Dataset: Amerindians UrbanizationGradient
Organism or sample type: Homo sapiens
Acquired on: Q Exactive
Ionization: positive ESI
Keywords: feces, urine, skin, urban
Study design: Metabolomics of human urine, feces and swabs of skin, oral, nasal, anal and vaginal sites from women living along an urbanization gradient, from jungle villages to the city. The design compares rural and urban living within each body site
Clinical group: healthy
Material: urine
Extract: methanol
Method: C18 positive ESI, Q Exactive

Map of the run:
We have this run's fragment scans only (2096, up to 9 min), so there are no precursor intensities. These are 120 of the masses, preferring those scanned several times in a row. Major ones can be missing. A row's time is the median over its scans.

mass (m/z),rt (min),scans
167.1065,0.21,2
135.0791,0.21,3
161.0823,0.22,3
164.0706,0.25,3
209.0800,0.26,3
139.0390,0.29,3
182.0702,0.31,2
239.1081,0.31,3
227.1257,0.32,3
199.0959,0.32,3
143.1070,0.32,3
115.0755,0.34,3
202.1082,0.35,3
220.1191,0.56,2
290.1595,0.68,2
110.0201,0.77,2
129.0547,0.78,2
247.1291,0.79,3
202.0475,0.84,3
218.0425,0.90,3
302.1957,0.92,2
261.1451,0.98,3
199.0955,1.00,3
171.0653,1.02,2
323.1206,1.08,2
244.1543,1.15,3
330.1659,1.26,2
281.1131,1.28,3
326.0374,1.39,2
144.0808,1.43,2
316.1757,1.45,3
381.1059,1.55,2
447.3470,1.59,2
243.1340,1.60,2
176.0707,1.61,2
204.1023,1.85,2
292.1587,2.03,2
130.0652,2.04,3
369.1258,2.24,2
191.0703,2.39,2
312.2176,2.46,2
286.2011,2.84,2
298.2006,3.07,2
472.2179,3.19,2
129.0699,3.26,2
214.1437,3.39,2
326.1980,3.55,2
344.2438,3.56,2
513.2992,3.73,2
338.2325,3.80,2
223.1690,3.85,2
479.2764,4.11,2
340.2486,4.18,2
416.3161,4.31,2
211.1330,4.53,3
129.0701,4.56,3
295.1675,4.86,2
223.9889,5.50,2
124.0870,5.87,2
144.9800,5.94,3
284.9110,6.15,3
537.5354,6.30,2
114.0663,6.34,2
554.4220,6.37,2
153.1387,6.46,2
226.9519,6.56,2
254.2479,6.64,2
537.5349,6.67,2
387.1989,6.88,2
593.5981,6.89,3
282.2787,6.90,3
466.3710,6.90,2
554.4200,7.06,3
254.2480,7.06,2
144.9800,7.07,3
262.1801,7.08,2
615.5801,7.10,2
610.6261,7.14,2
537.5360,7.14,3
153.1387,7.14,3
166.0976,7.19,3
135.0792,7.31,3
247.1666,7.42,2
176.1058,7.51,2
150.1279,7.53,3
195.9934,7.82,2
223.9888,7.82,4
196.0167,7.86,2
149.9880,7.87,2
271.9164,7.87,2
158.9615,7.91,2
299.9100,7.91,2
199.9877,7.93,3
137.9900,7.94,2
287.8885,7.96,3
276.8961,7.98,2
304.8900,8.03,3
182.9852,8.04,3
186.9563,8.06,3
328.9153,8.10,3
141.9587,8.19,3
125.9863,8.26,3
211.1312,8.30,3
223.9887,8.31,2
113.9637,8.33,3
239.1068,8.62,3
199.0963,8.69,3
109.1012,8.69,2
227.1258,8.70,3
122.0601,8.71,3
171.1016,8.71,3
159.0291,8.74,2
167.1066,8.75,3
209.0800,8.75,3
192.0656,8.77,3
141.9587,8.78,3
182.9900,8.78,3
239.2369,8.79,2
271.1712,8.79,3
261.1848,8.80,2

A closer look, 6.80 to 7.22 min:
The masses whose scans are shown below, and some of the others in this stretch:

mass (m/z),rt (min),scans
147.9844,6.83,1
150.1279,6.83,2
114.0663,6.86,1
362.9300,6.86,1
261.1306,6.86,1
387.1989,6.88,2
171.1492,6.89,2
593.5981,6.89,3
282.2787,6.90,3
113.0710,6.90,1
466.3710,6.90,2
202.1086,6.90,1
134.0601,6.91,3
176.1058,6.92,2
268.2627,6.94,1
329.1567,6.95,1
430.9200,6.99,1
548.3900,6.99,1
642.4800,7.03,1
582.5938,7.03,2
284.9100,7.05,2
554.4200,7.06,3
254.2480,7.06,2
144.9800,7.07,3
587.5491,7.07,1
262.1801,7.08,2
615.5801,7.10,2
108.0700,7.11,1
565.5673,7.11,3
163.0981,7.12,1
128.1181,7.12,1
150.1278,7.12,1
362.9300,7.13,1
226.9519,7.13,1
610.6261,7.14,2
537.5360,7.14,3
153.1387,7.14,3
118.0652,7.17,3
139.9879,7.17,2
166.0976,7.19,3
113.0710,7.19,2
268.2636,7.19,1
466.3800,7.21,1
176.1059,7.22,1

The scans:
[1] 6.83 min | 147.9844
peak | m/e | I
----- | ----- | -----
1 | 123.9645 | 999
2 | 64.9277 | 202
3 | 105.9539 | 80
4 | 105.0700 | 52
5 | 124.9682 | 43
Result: Likely inorganic or metal-containing ion. (p = 0.80)

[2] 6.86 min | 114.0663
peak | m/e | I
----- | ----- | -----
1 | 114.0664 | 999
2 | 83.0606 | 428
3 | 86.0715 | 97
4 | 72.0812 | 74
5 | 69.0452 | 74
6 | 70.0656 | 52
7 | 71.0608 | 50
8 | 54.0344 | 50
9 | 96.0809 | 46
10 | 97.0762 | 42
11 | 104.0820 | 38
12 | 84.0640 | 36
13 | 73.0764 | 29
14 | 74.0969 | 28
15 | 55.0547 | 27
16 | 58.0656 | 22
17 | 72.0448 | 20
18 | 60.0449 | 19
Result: C4H8N3O+; most likely C4H7N3O as [M+H]+. No structure assigned.

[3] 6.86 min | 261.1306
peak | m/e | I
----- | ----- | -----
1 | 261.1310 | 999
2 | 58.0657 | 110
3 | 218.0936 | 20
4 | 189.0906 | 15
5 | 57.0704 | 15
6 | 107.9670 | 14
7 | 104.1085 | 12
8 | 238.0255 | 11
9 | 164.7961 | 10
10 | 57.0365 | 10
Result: Ion formula C10H22NaO6+; adduct and structure open. This ion alone may not settle the call.

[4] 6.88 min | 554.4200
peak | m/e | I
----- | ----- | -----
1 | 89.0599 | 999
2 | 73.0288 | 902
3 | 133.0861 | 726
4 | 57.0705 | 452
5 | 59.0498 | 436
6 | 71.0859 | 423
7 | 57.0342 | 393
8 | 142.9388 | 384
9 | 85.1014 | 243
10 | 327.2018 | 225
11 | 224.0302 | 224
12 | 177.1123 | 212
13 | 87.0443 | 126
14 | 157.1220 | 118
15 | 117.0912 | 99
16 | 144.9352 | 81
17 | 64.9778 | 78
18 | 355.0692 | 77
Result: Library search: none. No confident formula. Small ions: 133.0861 C6H13O3+, 117.0912 C6H13O2+, 89.0599 C4H9O2+, 87.0443 C4H7O2+, 85.1014 C6H13+, 73.0288 C3H5O2+, 71.0859 C5H11+, 59.0498 C3H7O+, 57.0705 C4H9+, 57.0342 C3H5O+. Commonly read as 133.0861 (polyethylene glycol unit), 89.0599 (polyethylene glycol unit), though other structures fit.

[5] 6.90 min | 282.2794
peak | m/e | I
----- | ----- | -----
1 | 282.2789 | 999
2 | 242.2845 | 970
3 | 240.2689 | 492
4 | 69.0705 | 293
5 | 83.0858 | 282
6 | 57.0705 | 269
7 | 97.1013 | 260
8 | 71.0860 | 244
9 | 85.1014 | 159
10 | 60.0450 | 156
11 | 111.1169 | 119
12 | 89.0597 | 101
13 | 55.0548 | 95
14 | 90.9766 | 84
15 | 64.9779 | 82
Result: Best ion formula, uncertain: C18H36NO+. Possibly formed in the source. (p = 0.61).
Assigned peaks: m/z 55.0548 C4H7+; m/z 57.0705 C4H9+; m/z 60.0450 C2H6NO+; m/z 69.0705 C5H9+; m/z 71.0860 C5H11+; m/z 83.0858 C6H11+; m/z 85.1014 C6H13+; m/z 97.1013 C7H13+; m/z 111.1169 C8H15+; m/z 240.2689 C16H34N+; m/z 282.2789 precursor

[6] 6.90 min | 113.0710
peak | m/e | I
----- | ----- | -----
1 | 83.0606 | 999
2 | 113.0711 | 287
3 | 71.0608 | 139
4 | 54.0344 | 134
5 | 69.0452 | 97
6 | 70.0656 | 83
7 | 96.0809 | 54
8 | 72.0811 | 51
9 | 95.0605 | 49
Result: C5H9N2O+; most likely C5H8N2O as [M+H]+. No structure assigned. (p = 0.77).
Assigned peaks: m/z 54.0344 C3H4N+; m/z 69.0452 C3H5N2+; m/z 70.0656 C4H8N+; m/z 71.0608 C3H7N2+; m/z 83.0606 C4H7N2+; m/z 95.0605 C5H7N2+; m/z 113.0711 precursor

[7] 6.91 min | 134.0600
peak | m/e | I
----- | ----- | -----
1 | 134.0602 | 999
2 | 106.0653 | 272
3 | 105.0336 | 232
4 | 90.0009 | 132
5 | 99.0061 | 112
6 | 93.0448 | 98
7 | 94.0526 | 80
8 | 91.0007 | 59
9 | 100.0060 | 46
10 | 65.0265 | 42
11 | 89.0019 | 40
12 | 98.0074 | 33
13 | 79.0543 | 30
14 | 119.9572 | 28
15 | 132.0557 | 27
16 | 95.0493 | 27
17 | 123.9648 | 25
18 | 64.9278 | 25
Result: C8H8NO+; most likely C8H7NO as [M+H]+. No structure assigned. (p = 0.72).
Chance of each structure for C8H7NO [M+H]+: 2-Oxindole, O=C1Cc2ccccc2N1: 31%; Isoindolin-1-one, OC1=NCc2ccccc21: 10%; 3-hydroxyindole, Oc1c[nH]c2ccccc12: 9%; none of these: 50%
Assigned peaks: m/z 65.0265 C4H3N+•; m/z 79.0543 C6H7+; m/z 105.0336 C7H5O+; m/z 106.0653 C7H8N+

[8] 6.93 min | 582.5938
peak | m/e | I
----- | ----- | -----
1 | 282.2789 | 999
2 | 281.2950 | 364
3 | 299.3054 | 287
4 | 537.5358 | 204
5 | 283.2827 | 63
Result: Likely N-[2-(hexadecanoylamino)ethyl]octadecanamide, CCCCCCCCCCCCCCCCCC(=O)NCCNC(=O)CCCCCCCCCCCCCCC or a close isomer (C36H72N2O2, [M+NH4]+). (p = 0.71).
Assigned peaks: m/z 281.2950 C18H37N2+; m/z 282.2789 C18H36NO+; m/z 299.3054 C18H39N2O+; m/z 537.5358 C34H69N2O2+

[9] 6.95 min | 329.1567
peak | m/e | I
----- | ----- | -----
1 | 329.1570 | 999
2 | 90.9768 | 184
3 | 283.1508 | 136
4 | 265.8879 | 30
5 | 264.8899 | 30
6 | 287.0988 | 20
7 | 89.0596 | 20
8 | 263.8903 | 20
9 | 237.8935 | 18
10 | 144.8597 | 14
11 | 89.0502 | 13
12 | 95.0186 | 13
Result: Best ion formula, uncertain: C14H26NaO7+. This ion alone may not settle the call.

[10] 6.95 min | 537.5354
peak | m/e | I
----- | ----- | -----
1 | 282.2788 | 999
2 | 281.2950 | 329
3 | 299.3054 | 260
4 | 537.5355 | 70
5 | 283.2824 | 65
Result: [M+H]+ of C34H68N2O2; a weak lead is N-[2-(hexadecanoylamino)ethyl]hexadecanamide, CCCCCCCCCCCCCCCC(=O)NCCNC(=O)CCCCCCCCCCCCCCC or something close to it. (p = 0.68). Likely class: Fatty Acyls.
Assigned peaks: m/z 281.2950 C18H37N2+; m/z 282.2788 C18H36NO+; m/z 299.3054 C18H39N2O+; m/z 537.5355 precursor

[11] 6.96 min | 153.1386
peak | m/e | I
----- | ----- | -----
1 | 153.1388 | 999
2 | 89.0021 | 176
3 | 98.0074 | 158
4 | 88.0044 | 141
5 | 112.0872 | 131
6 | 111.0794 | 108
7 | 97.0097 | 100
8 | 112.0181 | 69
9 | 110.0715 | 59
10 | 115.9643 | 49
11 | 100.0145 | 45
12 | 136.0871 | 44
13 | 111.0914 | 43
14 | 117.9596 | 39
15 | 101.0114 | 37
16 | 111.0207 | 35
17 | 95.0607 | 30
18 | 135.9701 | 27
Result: Ion formula C9H17N2+; adduct and structure open. This ion alone may not settle the call.

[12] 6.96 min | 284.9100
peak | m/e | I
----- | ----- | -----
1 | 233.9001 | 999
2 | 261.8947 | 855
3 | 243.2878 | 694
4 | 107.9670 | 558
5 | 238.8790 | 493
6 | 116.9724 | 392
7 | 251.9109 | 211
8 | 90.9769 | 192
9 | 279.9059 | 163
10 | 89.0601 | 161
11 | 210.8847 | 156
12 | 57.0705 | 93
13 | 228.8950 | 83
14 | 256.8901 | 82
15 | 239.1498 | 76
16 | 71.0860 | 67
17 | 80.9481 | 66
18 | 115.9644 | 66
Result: Likely inorganic or metal-containing ion. (p = 0.80)

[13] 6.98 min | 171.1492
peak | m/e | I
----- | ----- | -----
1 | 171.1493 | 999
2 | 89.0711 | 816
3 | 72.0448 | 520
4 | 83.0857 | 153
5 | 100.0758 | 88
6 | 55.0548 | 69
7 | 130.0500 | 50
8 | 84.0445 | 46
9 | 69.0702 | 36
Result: [M+H]+ of C9H18N2O; a weak lead is 3-Cyclohexyl-1,1-dimethylurea, CN(C)C(=O)NC1CCCCC1 or something close to it. (p = 0.58).
Chance of each structure for C9H18N2O [M+H]+: 3-Cyclohexyl-1,1-dimethylurea, CN(C)C(=O)NC1CCCCC1: 45%; none of these: 55%
Assigned peaks: m/z 55.0548 C4H7+; m/z 69.0702 C5H9+; m/z 72.0448 C3H6NO+; m/z 83.0857 C6H11+; m/z 84.0445 C4H6NO+; m/z 89.0711 C3H9N2O+; m/z 100.0758 C5H10NO+; m/z 171.1493 precursor

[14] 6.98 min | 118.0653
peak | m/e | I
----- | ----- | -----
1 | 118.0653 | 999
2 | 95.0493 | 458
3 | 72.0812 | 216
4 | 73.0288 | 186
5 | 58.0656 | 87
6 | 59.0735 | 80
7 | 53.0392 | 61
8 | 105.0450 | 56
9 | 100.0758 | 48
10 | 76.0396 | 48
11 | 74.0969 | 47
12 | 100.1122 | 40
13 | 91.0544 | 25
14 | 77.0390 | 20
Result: Ion formula C8H8N+; adduct and structure open.

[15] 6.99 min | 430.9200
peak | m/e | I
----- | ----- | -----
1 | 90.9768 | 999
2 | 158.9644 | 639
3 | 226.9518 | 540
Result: Likely inorganic or metal-containing ion. (p = 0.80)

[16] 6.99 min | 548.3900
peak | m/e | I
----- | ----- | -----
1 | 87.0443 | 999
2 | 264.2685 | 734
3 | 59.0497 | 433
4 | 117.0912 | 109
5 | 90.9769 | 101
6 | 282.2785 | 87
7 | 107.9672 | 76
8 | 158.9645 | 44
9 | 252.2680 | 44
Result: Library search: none. Formula candidates: C27H54N3O8+, score 0.34. Small ions: 117.0912 C6H13O2+, 87.0443 C4H7O2+, 59.0497 C3H7O+.

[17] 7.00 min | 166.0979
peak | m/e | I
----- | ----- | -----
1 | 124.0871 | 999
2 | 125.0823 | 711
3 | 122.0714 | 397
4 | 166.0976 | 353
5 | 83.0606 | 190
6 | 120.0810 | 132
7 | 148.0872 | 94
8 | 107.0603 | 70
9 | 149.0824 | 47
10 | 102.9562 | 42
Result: C8H12N3O+; most likely C8H11N3O as [M+H]+. No structure assigned. (p = 0.87).
Chance of each structure for C8H11N3O [M+H]+: N-(2,5-dimethylpyrimidin-4-yl)acetamide, CC(=O)Nc1nc(C)ncc1C (in silico): 9%; CC(=O)Nc1cnc(C)nc1C (in silico): 4%; CC(=O)Nc1nc(C)cnc1C (in silico): 4%; none of these: 83%
Assigned peaks: m/z 83.0606 C4H7N2+; m/z 107.0603 C6H7N2+; m/z 122.0714 C6H8N3+; m/z 124.0871 C6H10N3+; m/z 148.0872 C8H10N3+; m/z 166.0976 precursor

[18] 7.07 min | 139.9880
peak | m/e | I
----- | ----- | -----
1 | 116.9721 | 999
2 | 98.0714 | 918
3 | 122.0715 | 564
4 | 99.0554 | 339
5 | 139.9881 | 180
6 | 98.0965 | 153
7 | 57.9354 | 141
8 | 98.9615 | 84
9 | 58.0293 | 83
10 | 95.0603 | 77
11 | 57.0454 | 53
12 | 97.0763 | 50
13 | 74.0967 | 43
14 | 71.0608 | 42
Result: Likely inorganic or metal-containing ion. A better scan would help confirm this. (p = 0.78)

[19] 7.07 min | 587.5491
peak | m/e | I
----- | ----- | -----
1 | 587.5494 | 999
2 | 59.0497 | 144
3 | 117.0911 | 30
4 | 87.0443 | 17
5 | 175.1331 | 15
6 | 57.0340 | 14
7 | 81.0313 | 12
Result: Elutes with scan 8, and together they fit one molecule, C36H72N2O2, as [M+NH4]+ there and [M+Na]+ here. [M+Na]+ of C36H72N2O2; a weak lead is N-[2-(hexadecanoylamino)ethyl]octadecanamide, CCCCCCCCCCCCCCCCCC(=O)NCCNC(=O)CCCCCCCCCCCCCCC or something close to it. This ion alone may not settle the call. (p = 0.68).
Assigned peaks: m/z 57.0340 C3H5O+; m/z 59.0497 C3H7O+; m/z 81.0313 C3H6NaO+; m/z 87.0443 C4H7O2+; m/z 117.0911 C6H13O2+; m/z 587.5494 precursor

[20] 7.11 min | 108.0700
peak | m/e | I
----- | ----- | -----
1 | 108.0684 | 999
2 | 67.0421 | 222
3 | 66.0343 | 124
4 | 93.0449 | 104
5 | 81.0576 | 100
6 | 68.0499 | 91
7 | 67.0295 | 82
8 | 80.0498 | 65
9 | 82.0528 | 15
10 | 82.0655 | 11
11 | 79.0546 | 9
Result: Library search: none. No confident formula. Small ions: 93.0449 C5H5N2+, 80.0498 C5H6N+, 68.0499 C4H6N+, 67.0295 C3H3N2+, 66.0343 C4H4N+.

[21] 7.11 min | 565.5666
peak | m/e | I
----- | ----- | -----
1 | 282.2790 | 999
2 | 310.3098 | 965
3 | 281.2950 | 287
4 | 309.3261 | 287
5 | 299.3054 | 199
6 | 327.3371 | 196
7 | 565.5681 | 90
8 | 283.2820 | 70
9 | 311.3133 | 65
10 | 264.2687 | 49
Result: Likely N-[2-(hexadecanoylamino)ethyl]octadecanamide, CCCCCCCCCCCCCCCCCC(=O)NCCNC(=O)CCCCCCCCCCCCCCC or a close isomer (C36H72N2O2, [M+H]+). (p = 0.73). Likely class: Fatty Acyls.
Assigned peaks: m/z 264.2687 C18H34N+; m/z 281.2950 C18H37N2+; m/z 282.2790 C18H36NO+; m/z 299.3054 C18H39N2O+; m/z 309.3261 C20H41N2+; m/z 310.3098 C20H40NO+; m/z 327.3371 C20H43N2O+; m/z 565.5681 precursor

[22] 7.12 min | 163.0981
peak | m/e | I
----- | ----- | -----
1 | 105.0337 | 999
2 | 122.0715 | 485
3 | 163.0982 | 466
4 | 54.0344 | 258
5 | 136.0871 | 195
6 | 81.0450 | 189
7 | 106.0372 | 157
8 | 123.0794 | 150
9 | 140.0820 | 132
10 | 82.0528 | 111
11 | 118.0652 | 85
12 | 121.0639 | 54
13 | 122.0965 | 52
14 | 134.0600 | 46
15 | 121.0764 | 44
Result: Ion formula C8H11N4+; adduct and structure open. (p = 0.97).
Assigned peaks: m/z 54.0344 C3H4N+; m/z 81.0450 C4H5N2+; m/z 121.0764 C7H9N2+; m/z 122.0715 C6H8N3+; m/z 123.0794 C6H9N3+•; m/z 136.0871 C7H10N3+; m/z 163.0982 precursor

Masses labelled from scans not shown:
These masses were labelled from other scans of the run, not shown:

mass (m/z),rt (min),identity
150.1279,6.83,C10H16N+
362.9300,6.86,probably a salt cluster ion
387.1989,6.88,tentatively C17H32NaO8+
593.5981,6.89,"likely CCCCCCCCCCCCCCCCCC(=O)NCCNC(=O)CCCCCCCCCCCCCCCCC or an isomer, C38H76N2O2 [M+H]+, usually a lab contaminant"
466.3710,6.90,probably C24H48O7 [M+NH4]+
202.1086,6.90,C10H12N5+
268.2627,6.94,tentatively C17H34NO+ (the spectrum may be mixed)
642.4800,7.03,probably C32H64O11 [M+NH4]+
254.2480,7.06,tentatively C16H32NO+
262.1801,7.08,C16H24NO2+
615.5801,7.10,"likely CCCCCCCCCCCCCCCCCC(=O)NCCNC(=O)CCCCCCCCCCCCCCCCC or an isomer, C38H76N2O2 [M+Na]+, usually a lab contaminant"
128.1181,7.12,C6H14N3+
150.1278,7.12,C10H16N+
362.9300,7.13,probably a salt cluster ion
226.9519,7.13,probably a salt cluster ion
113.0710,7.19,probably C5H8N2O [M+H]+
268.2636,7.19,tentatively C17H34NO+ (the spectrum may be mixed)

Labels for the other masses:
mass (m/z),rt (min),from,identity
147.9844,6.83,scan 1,probably an inorganic or metal-containing ion
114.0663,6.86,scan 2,probably C4H7N3O [M+H]+
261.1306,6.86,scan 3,probably C10H22NaO6+
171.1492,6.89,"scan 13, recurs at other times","tentatively 3-Cyclohexyl-1,1-dimethylurea or an isomer, C9H18N2O [M+H]+ (perhaps background, or a peak's tail)"
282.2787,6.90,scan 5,tentatively C18H36NO+
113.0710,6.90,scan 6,probably C5H8N2O [M+H]+
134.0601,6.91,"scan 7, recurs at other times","probably C8H7NO [M+H]+ (perhaps background, or a peak's tail)"
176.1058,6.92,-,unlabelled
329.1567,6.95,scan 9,tentatively C14H26NaO7+
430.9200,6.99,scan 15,probably an inorganic or metal-containing ion
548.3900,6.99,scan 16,unlabelled
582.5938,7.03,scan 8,"likely N-[2-(hexadecanoylamino)ethyl]octadecanamide or an isomer, C36H72N2O2 [M+NH4]+, usually a lab contaminant"
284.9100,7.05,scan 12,probably an inorganic or metal-containing ion
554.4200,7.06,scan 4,unlabelled
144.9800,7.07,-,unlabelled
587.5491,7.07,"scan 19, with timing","probably [M+Na]+ of the molecule that gives 582.5938 (likely N-[2-(hexadecanoylamino)ethyl]octadecanamide or an isomer), usually a lab contaminant"
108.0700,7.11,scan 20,unlabelled
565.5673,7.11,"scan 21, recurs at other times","likely N-[2-(hexadecanoylamino)ethyl]octadecanamide or an isomer, C36H72N2O2 [M+H]+, usually a lab contaminant (perhaps background, or a peak's tail)"
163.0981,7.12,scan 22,C8H11N4+
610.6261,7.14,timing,"probably [M+NH4]+ of the molecule that gives 615.5801 (C38H76N2O2), usually a lab contaminant"
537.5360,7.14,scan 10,"tentatively N-[2-(hexadecanoylamino)ethyl]hexadecanamide or an isomer, C34H68N2O2 [M+H]+, usually a lab contaminant"
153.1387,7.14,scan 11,probably C9H17N2+
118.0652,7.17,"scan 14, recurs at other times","probably C8H8N+ (perhaps background, or a peak's tail)"
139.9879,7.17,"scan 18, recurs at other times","probably an inorganic or metal-containing ion (perhaps background, or a peak's tail)"
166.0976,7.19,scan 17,probably C8H11N3O [M+H]+
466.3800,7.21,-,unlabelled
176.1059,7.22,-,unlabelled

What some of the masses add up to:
- At 7.03 min, 2 masses probably come from one molecule, likely N-[2-(hexadecanoylamino)ethyl]octadecanamide or an isomer (C36H72N2O2), usually a lab contaminant: 582.5938 [M+NH4]+ and 587.5491 [M+Na]+.
- At 7.10 min, 2 masses probably come from one molecule, likely CCCCCCCCCCCCCCCCCC(=O)NCCNC(=O)CCCCCCCCCCCCCCCCC or an isomer (C38H76N2O2), usually a lab contaminant: 615.5801 [M+Na]+ and 610.6261 [M+NH4]+.